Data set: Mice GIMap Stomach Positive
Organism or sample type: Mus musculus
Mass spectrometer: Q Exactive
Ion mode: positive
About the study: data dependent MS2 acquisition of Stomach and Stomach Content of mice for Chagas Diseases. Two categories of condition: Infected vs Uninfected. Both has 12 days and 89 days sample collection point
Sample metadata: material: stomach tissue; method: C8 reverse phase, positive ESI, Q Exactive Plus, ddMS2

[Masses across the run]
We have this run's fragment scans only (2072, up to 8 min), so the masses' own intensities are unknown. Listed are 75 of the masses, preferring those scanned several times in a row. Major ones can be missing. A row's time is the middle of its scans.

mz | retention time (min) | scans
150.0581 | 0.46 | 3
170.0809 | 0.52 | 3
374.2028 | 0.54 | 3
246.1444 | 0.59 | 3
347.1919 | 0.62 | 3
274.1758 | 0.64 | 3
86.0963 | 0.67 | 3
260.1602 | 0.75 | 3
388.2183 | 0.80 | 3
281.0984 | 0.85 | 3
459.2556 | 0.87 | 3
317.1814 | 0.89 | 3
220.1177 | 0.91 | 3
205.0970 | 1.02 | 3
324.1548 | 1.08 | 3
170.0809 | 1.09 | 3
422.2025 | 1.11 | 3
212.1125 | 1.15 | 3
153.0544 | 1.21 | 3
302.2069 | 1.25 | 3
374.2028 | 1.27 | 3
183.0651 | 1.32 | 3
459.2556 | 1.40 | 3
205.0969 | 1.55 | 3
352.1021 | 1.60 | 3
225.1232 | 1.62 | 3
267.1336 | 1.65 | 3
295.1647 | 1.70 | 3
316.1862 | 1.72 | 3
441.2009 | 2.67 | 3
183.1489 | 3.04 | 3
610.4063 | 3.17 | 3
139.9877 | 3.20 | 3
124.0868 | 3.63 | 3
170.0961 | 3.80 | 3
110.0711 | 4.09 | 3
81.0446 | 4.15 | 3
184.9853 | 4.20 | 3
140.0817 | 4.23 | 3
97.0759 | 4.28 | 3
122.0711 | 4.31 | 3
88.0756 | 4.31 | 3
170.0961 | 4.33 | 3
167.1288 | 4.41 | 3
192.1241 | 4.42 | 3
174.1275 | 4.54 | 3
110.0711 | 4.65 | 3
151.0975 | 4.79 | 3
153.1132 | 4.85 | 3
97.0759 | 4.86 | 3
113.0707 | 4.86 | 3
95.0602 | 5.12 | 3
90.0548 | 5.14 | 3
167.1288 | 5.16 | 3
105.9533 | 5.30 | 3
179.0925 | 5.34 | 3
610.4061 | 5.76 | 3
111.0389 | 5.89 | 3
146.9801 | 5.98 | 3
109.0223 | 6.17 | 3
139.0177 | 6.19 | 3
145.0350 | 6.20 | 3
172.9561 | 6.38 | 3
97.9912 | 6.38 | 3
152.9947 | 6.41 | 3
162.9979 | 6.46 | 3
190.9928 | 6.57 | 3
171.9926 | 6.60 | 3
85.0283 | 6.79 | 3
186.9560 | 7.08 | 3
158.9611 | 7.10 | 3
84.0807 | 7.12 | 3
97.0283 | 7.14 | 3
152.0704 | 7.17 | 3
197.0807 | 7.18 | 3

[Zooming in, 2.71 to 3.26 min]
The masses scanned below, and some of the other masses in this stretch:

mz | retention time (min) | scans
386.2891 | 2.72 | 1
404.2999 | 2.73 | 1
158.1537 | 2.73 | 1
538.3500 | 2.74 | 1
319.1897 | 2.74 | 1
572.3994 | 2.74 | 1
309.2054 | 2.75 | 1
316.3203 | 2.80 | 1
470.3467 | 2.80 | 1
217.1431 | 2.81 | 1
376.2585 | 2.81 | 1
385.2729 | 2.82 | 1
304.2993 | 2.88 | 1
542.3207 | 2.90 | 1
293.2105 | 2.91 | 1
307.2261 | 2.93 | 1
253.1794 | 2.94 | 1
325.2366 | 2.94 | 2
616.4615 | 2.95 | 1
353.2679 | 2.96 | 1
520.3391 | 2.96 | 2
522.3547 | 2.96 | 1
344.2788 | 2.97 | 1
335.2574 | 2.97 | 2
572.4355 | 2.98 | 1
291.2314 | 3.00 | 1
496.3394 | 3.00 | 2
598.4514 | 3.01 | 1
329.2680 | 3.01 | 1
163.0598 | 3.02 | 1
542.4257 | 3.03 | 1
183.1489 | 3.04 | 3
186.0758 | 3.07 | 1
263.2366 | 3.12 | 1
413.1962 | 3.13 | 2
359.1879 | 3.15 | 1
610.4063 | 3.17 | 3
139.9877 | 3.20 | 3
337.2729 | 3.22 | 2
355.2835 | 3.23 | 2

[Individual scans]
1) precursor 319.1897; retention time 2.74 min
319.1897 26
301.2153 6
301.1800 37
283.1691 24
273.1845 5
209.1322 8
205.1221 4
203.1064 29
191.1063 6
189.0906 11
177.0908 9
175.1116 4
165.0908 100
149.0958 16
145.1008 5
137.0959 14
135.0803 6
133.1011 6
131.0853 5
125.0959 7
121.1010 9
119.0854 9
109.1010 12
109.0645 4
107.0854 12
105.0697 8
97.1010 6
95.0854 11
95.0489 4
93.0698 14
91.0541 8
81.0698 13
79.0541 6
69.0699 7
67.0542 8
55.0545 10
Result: Ion C19H27O4+, likely [M+H]+ of C19H26O4; structure open. (p = 0.85).
Fragment ions: m/z 55.0545 C4H7+; m/z 67.0542 C5H7+; m/z 69.0699 C5H9+; m/z 79.0541 C6H7+; m/z 81.0698 C6H9+; m/z 91.0541 C7H7+; m/z 93.0698 C7H9+; m/z 95.0489 C6H7O+; m/z 95.0854 C7H11+; m/z 97.1010 C7H13+; m/z 105.0697 C8H9+; m/z 107.0854 C8H11+; m/z 109.0645 C7H9O+; m/z 109.1010 C8H13+; m/z 119.0854 C9H11+; m/z 121.1010 C9H13+; m/z 125.0959 C8H13O+; m/z 131.0853 C10H11+; m/z 133.1011 C10H13+; m/z 135.0803 C9H11O+; m/z 137.0959 C9H13O+; m/z 145.1008 C11H13+; m/z 149.0958 C10H13O+; m/z 165.0908 C10H13O2+; m/z 175.1116 C12H15O+; m/z 177.0908 C11H13O2+; m/z 189.0906 C12H13O2+; m/z 191.1063 C12H15O2+; m/z 203.1064 C13H15O2+; m/z 205.1221 C13H17O2+; m/z 209.1322 C16H17+; m/z 273.1845 C18H25O2+; m/z 283.1691 C19H23O2+; m/z 301.1800 C19H25O3+; m/z 319.1897 C19H27O4+ (precursor)
Possible structures for C19H26O4 [M+H]+ (probability): 12% Cc1c(C)c2c(c(C)c1O)C=CC(C)(CCCC(C)C(=O)O)O2 (in silico); 88% something else

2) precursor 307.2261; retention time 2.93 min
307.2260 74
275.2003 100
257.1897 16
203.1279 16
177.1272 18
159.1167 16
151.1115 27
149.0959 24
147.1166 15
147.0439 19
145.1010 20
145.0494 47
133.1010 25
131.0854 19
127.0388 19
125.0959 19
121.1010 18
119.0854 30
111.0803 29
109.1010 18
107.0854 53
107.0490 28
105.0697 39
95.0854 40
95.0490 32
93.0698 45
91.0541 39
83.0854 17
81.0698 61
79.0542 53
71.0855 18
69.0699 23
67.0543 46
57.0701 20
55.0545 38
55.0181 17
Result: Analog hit: FA 18:3;O2 | [M+H-H2O]+ | delta +14.0157 | +CH2. That gives C19H31O3+. Most simply one more CH2 (methylated form or homolog), position undetermined. Treat the relationship as a lead only.
Fragment ions: m/z 55.0181 C3H3O+; m/z 55.0545 C4H7+; m/z 67.0543 C5H7+; m/z 69.0699 C5H9+; m/z 79.0542 C6H7+; m/z 81.0698 C6H9+; m/z 83.0854 C6H11+; m/z 91.0541 C7H7+; m/z 93.0698 C7H9+; m/z 95.0490 C6H7O+; m/z 95.0854 C7H11+; m/z 105.0697 C8H9+; m/z 107.0490 C7H7O+; m/z 107.0854 C8H11+; m/z 109.1010 C8H13+; m/z 111.0803 C7H11O+; m/z 119.0854 C9H11+; m/z 121.1010 C9H13+; m/z 125.0959 C8H13O+; m/z 131.0854 C10H11+; m/z 133.1010 C10H13+; m/z 145.1010 C11H13+; m/z 147.1166 C11H15+; m/z 149.0959 C10H13O+; m/z 151.1115 C10H15O+; m/z 159.1167 C12H15+; m/z 177.1272 C12H17O+; m/z 275.2003 C18H27O2+; m/z 307.2260 C19H31O3+ (precursor)

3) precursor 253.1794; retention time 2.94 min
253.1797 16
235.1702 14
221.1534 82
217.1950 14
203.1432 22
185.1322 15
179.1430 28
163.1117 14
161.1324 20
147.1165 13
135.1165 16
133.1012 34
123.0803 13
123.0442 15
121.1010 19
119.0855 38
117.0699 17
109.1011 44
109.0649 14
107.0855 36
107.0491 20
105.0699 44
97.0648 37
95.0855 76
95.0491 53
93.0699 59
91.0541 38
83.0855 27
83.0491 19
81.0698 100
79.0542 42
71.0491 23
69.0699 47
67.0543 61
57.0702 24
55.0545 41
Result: Composition C15H25O3+; not identified further. (p = 1.00).
Fragment ions: m/z 55.0545 C4H7+; m/z 57.0702 C4H9+; m/z 67.0543 C5H7+; m/z 69.0699 C5H9+; m/z 71.0491 C4H7O+; m/z 79.0542 C6H7+; m/z 81.0698 C6H9+; m/z 83.0491 C5H7O+; m/z 83.0855 C6H11+; m/z 91.0541 C7H7+; m/z 93.0699 C7H9+; m/z 95.0491 C6H7O+; m/z 95.0855 C7H11+; m/z 97.0648 C6H9O+; m/z 105.0699 C8H9+; m/z 107.0491 C7H7O+; m/z 107.0855 C8H11+; m/z 109.0649 C7H9O+; m/z 109.1011 C8H13+; m/z 117.0699 C9H9+; m/z 119.0855 C9H11+; m/z 121.1010 C9H13+; m/z 123.0442 C7H7O2+; m/z 123.0803 C8H11O+; m/z 133.1012 C10H13+; m/z 135.1165 C10H15+; m/z 147.1165 C11H15+; m/z 161.1324 C12H17+; m/z 163.1117 C11H15O+; m/z 179.1430 C12H19O+; m/z 185.1322 C14H17+; m/z 203.1432 C14H19O+; m/z 221.1534 C14H21O2+; m/z 253.1797 C15H25O3+ (precursor)

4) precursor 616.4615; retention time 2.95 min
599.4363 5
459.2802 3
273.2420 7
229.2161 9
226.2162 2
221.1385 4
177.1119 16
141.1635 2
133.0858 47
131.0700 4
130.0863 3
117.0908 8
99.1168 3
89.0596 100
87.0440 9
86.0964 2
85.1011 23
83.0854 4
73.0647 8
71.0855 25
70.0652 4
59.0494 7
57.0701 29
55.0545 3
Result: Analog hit: Polidocanol | CCCCCCCCCCCCOCCOCCOCCOCCOCCOCCOCCOCCOCCO | [M+NH4]+ | delta +15.9949 | +O. Ion C30H66NO11+, neutral C30H62O11. Most simply an extra oxygen (hydroxylated or oxidized form), position undetermined. The scaffold is a hypothesis.
Fragment ions: m/z 55.0545 C4H7+; m/z 57.0701 C4H9+; m/z 59.0494 C3H7O+; m/z 71.0855 C5H11+; m/z 73.0647 C4H9O+; m/z 83.0854 C6H11+; m/z 85.1011 C6H13+; m/z 87.0440 C4H7O2+; m/z 89.0596 C4H9O2+; m/z 99.1168 C7H15+; m/z 117.0908 C6H13O2+; m/z 131.0700 C6H11O3+; m/z 133.0858 C6H13O3+; m/z 177.1119 C8H17O4+; m/z 221.1385 C10H21O5+; m/z 229.2161 C14H29O2+; m/z 273.2420 C16H33O3+; m/z 599.4363 C30H63O11+

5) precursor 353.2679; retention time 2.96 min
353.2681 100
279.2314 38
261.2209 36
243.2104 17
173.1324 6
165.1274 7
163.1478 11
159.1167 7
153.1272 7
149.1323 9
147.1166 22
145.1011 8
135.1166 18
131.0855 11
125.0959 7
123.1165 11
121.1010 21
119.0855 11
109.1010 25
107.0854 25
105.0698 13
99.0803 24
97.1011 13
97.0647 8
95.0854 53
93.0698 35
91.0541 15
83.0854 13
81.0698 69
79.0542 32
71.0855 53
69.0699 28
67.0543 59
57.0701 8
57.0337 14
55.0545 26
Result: Composition C21H37O4+; not identified further. (p = 1.00).
Fragment ions: m/z 55.0545 C4H7+; m/z 57.0337 C3H5O+; m/z 57.0701 C4H9+; m/z 67.0543 C5H7+; m/z 69.0699 C5H9+; m/z 71.0855 C5H11+; m/z 79.0542 C6H7+; m/z 81.0698 C6H9+; m/z 83.0854 C6H11+; m/z 91.0541 C7H7+; m/z 93.0698 C7H9+; m/z 95.0854 C7H11+; m/z 97.0647 C6H9O+; m/z 97.1011 C7H13+; m/z 99.0803 C6H11O+; m/z 105.0698 C8H9+; m/z 107.0854 C8H11+; m/z 109.1010 C8H13+; m/z 119.0855 C9H11+; m/z 121.1010 C9H13+; m/z 123.1165 C9H15+; m/z 125.0959 C8H13O+; m/z 131.0855 C10H11+; m/z 135.1166 C10H15+; m/z 145.1011 C11H13+; m/z 147.1166 C11H15+; m/z 149.1323 C11H17+; m/z 153.1272 C10H17O+; m/z 159.1167 C12H15+; m/z 163.1478 C12H19+; m/z 165.1274 C11H17O+; m/z 173.1324 C13H17+; m/z 243.2104 C18H27+; m/z 261.2209 C18H29O+; m/z 279.2314 C18H31O2+; m/z 353.2681 C21H37O4+ (precursor)

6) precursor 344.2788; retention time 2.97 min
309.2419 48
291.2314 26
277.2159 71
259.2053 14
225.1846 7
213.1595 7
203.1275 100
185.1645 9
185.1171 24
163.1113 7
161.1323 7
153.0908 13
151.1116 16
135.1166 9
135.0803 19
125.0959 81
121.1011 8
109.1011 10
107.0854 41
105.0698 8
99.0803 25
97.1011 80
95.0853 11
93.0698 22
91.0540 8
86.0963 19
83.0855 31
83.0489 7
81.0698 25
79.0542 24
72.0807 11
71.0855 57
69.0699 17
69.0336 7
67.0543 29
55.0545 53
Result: Composition C19H38NO4+; not identified further. (p = 0.97). Likely class: Fatty Acyls.
Fragment ions: m/z 55.0545 C4H7+; m/z 67.0543 C5H7+; m/z 69.0336 C4H5O+; m/z 69.0699 C5H9+; m/z 71.0855 C5H11+; m/z 79.0542 C6H7+; m/z 81.0698 C6H9+; m/z 83.0489 C5H7O+; m/z 83.0855 C6H11+; m/z 91.0540 C7H7+; m/z 93.0698 C7H9+; m/z 95.0853 C7H11+; m/z 97.1011 C7H13+; m/z 99.0803 C6H11O+; m/z 105.0698 C8H9+; m/z 107.0854 C8H11+; m/z 109.1011 C8H13+; m/z 121.1011 C9H13+; m/z 125.0959 C8H13O+; m/z 135.0803 C9H11O+; m/z 135.1166 C10H15+; m/z 151.1116 C10H15O+; m/z 153.0908 C9H13O2+; m/z 161.1323 C12H17+; m/z 163.1113 C11H15O+; m/z 185.1171 C10H17O3+; m/z 203.1275 C10H19O4+; m/z 225.1846 C14H25O2+; m/z 259.2053 C18H27O+; m/z 277.2159 C18H29O2+; m/z 291.2314 C19H31O2+; m/z 309.2419 C19H33O3+

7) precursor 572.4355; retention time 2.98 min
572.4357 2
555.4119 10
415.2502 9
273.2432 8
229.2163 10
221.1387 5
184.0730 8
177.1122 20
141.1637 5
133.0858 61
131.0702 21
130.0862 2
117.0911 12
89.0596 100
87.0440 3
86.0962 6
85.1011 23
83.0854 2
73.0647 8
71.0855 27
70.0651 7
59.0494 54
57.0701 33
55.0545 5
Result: Composition C28H62NO10+; not identified further. (p = 1.00). Likely class: Organooxygen compounds.
Fragment ions: m/z 55.0545 C4H7+; m/z 57.0701 C4H9+; m/z 59.0494 C3H7O+; m/z 71.0855 C5H11+; m/z 73.0647 C4H9O+; m/z 85.1011 C6H13+; m/z 89.0596 C4H9O2+; m/z 117.0911 C6H13O2+; m/z 131.0702 C6H11O3+; m/z 133.0858 C6H13O3+; m/z 141.1637 C10H21+; m/z 177.1122 C8H17O4+; m/z 221.1387 C10H21O5+; m/z 229.2163 C14H29O2+; m/z 572.4357 C28H62NO10+ (precursor)

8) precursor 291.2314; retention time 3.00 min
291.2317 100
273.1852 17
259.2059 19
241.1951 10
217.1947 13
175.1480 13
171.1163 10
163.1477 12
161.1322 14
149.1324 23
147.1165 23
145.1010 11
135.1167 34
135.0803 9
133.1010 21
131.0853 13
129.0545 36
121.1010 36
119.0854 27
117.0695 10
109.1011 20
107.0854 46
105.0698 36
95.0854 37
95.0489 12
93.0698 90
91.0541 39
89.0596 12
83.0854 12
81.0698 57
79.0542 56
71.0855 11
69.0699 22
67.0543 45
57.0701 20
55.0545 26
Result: Composition C19H31O2+; not identified further. (p = 1.00). Likely class: Fatty Acyls.
Fragment ions: m/z 55.0545 C4H7+; m/z 57.0701 C4H9+; m/z 67.0543 C5H7+; m/z 69.0699 C5H9+; m/z 71.0855 C5H11+; m/z 79.0542 C6H7+; m/z 81.0698 C6H9+; m/z 83.0854 C6H11+; m/z 91.0541 C7H7+; m/z 93.0698 C7H9+; m/z 95.0489 C6H7O+; m/z 95.0854 C7H11+; m/z 105.0698 C8H9+; m/z 107.0854 C8H11+; m/z 109.1011 C8H13+; m/z 117.0695 C9H9+; m/z 119.0854 C9H11+; m/z 121.1010 C9H13+; m/z 131.0853 C10H11+; m/z 133.1010 C10H13+; m/z 135.0803 C9H11O+; m/z 135.1167 C10H15+; m/z 145.1010 C11H13+; m/z 147.1165 C11H15+; m/z 149.1324 C11H17+; m/z 161.1322 C12H17+; m/z 163.1477 C12H19+; m/z 175.1480 C13H19+; m/z 217.1947 C16H25+; m/z 241.1951 C18H25+; m/z 259.2059 C18H27O+; m/z 291.2317 C19H31O2+ (precursor)

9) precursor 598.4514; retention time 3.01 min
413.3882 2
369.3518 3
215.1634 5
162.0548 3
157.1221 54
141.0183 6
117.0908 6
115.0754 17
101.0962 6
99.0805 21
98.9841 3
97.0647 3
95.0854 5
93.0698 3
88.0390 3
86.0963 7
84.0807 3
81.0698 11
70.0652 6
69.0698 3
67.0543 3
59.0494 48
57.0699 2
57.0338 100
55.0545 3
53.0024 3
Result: Ion C30H64NO10+, likely [M+NH4]+ of C30H60O10; structure open. (p = 0.94).
Fragment ions: m/z 57.0338 C3H5O+; m/z 59.0494 C3H7O+; m/z 81.0698 C6H9+; m/z 95.0854 C7H11+; m/z 99.0805 C6H11O+; m/z 101.0962 C6H13O+; m/z 115.0754 C6H11O2+; m/z 117.0908 C6H13O2+; m/z 141.0183 C6H5O4+; m/z 157.1221 C9H17O2+; m/z 215.1634 C12H23O3+
Possible structures for C30H60O10 [M+NH4]+ (probability): 9% C=CCOCC(C)OCC(C)OCC(C)OCC(C)OCC(C)OCC(C)OCC(C)OCC(C)OCC(C)O (in silico); 5% C=CCOC(C)COC(C)COC(C)COC(C)COC(C)COC(C)COC(C)COC(C)COC(C)CO (in silico); 86% something else

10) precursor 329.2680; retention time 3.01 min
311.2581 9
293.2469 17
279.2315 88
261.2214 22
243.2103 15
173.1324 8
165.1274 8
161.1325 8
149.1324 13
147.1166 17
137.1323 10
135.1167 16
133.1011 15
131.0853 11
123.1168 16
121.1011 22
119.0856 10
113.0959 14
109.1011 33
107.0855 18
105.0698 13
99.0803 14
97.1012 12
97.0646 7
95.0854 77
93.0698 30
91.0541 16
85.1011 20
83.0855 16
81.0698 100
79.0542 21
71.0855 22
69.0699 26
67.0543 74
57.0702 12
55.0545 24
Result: Ion C19H37O4+, likely [M+H]+ of C19H36O4; structure open. (p = 0.86).
Fragment ions: m/z 55.0545 C4H7+; m/z 57.0702 C4H9+; m/z 67.0543 C5H7+; m/z 69.0699 C5H9+; m/z 71.0855 C5H11+; m/z 79.0542 C6H7+; m/z 81.0698 C6H9+; m/z 83.0855 C6H11+; m/z 85.1011 C6H13+; m/z 91.0541 C7H7+; m/z 93.0698 C7H9+; m/z 95.0854 C7H11+; m/z 97.0646 C6H9O+; m/z 97.1012 C7H13+; m/z 99.0803 C6H11O+; m/z 105.0698 C8H9+; m/z 107.0855 C8H11+; m/z 109.1011 C8H13+; m/z 113.0959 C7H13O+; m/z 119.0856 C9H11+; m/z 121.1011 C9H13+; m/z 123.1168 C9H15+; m/z 131.0853 C10H11+; m/z 133.1011 C10H13+; m/z 135.1167 C10H15+; m/z 137.1323 C10H17+; m/z 147.1166 C11H15+; m/z 149.1324 C11H17+; m/z 161.1325 C12H17+; m/z 165.1274 C11H17O+; m/z 173.1324 C13H17+; m/z 243.2103 C18H27+; m/z 261.2214 C18H29O+; m/z 279.2315 C18H31O2+; m/z 293.2469 C19H33O2+; m/z 311.2581 C19H35O3+

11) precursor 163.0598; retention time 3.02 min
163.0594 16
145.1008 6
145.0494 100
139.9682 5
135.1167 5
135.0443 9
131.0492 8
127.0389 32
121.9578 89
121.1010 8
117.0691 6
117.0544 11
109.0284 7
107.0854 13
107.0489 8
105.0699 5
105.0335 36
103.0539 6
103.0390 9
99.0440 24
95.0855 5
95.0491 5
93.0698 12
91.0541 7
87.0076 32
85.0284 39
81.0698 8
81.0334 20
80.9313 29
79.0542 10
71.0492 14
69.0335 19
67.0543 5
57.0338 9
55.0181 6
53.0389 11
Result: Composition C6H11O5+; not identified further. (p = 1.00).
Fragment ions: m/z 53.0389 C4H5+; m/z 55.0181 C3H3O+; m/z 57.0338 C3H5O+; m/z 67.0543 C5H7+; m/z 69.0335 C4H5O+; m/z 71.0492 C4H7O+; m/z 81.0334 C5H5O+; m/z 85.0284 C4H5O2+; m/z 87.0076 C3H3O3+; m/z 99.0440 C5H7O2+; m/z 103.0390 C4H7O3+; m/z 109.0284 C6H5O2+; m/z 117.0544 C5H9O3+; m/z 127.0389 C6H7O3+; m/z 145.0494 C6H9O4+; m/z 163.0594 C6H11O5+ (precursor)

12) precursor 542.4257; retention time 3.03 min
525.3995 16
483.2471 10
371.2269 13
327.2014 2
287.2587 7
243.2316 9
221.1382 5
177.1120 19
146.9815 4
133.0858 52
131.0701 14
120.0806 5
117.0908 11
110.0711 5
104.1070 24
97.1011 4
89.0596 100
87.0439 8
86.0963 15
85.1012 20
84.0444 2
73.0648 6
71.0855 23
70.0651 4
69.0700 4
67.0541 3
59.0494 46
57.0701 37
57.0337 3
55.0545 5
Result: Composition C27H60NO9+; not identified further. (p = 0.96). Likely class: Organooxygen compounds.
Fragment ions: m/z 55.0545 C4H7+; m/z 57.0701 C4H9+; m/z 59.0494 C3H7O+; m/z 71.0855 C5H11+; m/z 73.0648 C4H9O+; m/z 85.1012 C6H13+; m/z 87.0439 C4H7O2+; m/z 89.0596 C4H9O2+; m/z 97.1011 C7H13+; m/z 117.0908 C6H13O2+; m/z 131.0701 C6H11O3+; m/z 133.0858 C6H13O3+; m/z 177.1120 C8H17O4+; m/z 221.1382 C10H21O5+; m/z 243.2316 C15H31O2+; m/z 371.2269 C16H35O9+; m/z 525.3995 C27H57O9+

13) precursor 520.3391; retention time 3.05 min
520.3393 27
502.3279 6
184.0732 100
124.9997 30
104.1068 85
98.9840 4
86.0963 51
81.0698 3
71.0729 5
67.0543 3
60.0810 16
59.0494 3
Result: LPC 18:2, C26H50NO7P, [M+H]+; lysophosphatidylcholine by its class-specific fragments. The chain is known only by its carbons and double bonds.
Fragment ions: m/z 60.0810 C3H10N+; m/z 86.0963 C5H12N+; m/z 104.1068 C5H14NO+; m/z 124.9997 C2H6O4P+; m/z 184.0732 C5H15NO4P+; m/z 502.3279 C26H49NO6P+; m/z 520.3393 C26H51NO7P+ (precursor)

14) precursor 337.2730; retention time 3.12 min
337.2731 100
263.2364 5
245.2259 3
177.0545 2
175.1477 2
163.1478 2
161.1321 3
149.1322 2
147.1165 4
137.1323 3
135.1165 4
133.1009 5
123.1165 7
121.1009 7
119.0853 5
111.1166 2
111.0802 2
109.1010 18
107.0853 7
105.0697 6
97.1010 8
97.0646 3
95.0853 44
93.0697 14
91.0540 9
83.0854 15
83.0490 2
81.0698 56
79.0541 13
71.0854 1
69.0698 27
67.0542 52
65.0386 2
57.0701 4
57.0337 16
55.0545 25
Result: Composition C21H37O3+; not identified further. (p = 1.00).
Fragment ions: m/z 55.0545 C4H7+; m/z 57.0337 C3H5O+; m/z 57.0701 C4H9+; m/z 67.0542 C5H7+; m/z 69.0698 C5H9+; m/z 79.0541 C6H7+; m/z 81.0698 C6H9+; m/z 83.0854 C6H11+; m/z 91.0540 C7H7+; m/z 93.0697 C7H9+; m/z 95.0853 C7H11+; m/z 97.0646 C6H9O+; m/z 97.1010 C7H13+; m/z 105.0697 C8H9+; m/z 107.0853 C8H11+; m/z 109.1010 C8H13+; m/z 119.0853 C9H11+; m/z 121.1009 C9H13+; m/z 123.1165 C9H15+; m/z 133.1009 C10H13+; m/z 135.1165 C10H15+; m/z 137.1323 C10H17+; m/z 147.1165 C11H15+; m/z 149.1322 C11H17+; m/z 161.1321 C12H17+; m/z 163.1478 C12H19+; m/z 245.2259 C18H29+; m/z 263.2364 C18H31O+; m/z 337.2731 C21H37O3+ (precursor)

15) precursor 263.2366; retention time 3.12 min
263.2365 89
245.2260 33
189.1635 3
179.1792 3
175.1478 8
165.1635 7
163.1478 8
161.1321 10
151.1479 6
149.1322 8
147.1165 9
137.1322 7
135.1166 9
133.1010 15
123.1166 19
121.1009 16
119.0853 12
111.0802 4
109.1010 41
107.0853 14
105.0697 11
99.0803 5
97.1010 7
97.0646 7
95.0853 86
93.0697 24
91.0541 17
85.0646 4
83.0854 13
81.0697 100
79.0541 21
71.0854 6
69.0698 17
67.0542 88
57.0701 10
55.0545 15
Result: Composition C18H31O+; not identified further. (p = 1.00). Likely class: Fatty Acyls.
Fragment ions: m/z 55.0545 C4H7+; m/z 57.0701 C4H9+; m/z 67.0542 C5H7+; m/z 69.0698 C5H9+; m/z 71.0854 C5H11+; m/z 79.0541 C6H7+; m/z 81.0697 C6H9+; m/z 83.0854 C6H11+; m/z 91.0541 C7H7+; m/z 93.0697 C7H9+; m/z 95.0853 C7H11+; m/z 97.0646 C6H9O+; m/z 97.1010 C7H13+; m/z 99.0803 C6H11O+; m/z 105.0697 C8H9+; m/z 107.0853 C8H11+; m/z 109.1010 C8H13+; m/z 111.0802 C7H11O+; m/z 119.0853 C9H11+; m/z 121.1009 C9H13+; m/z 123.1166 C9H15+; m/z 133.1010 C10H13+; m/z 135.1166 C10H15+; m/z 137.1322 C10H17+; m/z 147.1165 C11H15+; m/z 149.1322 C11H17+; m/z 151.1479 C11H19+; m/z 161.1321 C12H17+; m/z 163.1478 C12H19+; m/z 165.1635 C12H21+; m/z 175.1478 C13H19+; m/z 245.2260 C18H29+; m/z 263.2365 C18H31O+ (precursor)

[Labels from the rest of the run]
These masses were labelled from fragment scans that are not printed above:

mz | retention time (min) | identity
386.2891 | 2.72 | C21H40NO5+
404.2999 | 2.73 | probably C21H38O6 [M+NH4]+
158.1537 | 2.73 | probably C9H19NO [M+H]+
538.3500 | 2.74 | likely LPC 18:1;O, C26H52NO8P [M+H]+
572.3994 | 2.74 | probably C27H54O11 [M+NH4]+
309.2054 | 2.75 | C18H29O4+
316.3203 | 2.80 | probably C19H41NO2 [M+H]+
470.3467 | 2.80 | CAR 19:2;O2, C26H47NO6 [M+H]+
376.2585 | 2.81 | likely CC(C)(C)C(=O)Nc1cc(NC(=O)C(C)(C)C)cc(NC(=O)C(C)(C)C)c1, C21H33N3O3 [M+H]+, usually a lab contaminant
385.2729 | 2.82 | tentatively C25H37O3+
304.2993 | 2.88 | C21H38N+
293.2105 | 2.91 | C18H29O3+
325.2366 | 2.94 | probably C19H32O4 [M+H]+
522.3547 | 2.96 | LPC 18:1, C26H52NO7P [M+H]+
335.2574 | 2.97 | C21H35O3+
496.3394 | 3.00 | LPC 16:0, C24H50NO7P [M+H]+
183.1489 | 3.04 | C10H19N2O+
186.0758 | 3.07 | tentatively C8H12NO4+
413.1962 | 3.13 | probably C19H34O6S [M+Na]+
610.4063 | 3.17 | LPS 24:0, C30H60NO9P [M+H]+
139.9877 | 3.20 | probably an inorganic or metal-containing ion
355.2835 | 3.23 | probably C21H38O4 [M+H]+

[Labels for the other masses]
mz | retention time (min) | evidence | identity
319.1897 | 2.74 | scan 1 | probably C19H26O4 [M+H]+
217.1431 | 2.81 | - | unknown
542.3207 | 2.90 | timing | probably [M+Na]+ of the molecule that gives 520.3391 (LPC 18:2)
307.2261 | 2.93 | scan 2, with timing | probably [M+H-H2O]+ of the molecule that gives 325.2366 (C19H32O4)
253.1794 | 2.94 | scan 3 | C15H25O3+
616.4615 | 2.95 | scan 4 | probably C30H62O11 [M+NH4]+
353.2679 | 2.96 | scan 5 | C21H37O4+
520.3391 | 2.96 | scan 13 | LPC 18:2, C26H50NO7P [M+H]+
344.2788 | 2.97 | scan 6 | C19H38NO4+
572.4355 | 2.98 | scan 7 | C28H62NO10+
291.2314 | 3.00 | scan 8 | C19H31O2+
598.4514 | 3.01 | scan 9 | probably C30H60O10 [M+NH4]+
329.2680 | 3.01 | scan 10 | probably C19H36O4 [M+H]+
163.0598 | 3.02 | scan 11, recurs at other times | C6H11O5+ (perhaps background, or a peak's tail)
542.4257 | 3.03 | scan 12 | C27H60NO9+
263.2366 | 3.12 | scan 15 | C18H31O+
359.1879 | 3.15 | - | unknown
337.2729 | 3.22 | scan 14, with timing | probably [M+H-H2O]+ of the molecule that gives 355.2835 (C21H38O4)

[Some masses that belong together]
- At 2.94 min, 2 masses probably come from one molecule, C19H32O4: 325.2366 [M+H]+ and 307.2261 [M+H-H2O]+.
- At 2.96 min, 2 masses probably come from one molecule, LPC 18:2 (C26H50NO7P): 520.3391 [M+H]+ and 542.3207 [M+Na]+.
- At 3.23 min, 2 masses probably come from one molecule, C21H38O4: 355.2835 [M+H]+ and 337.2729 [M+H-H2O]+.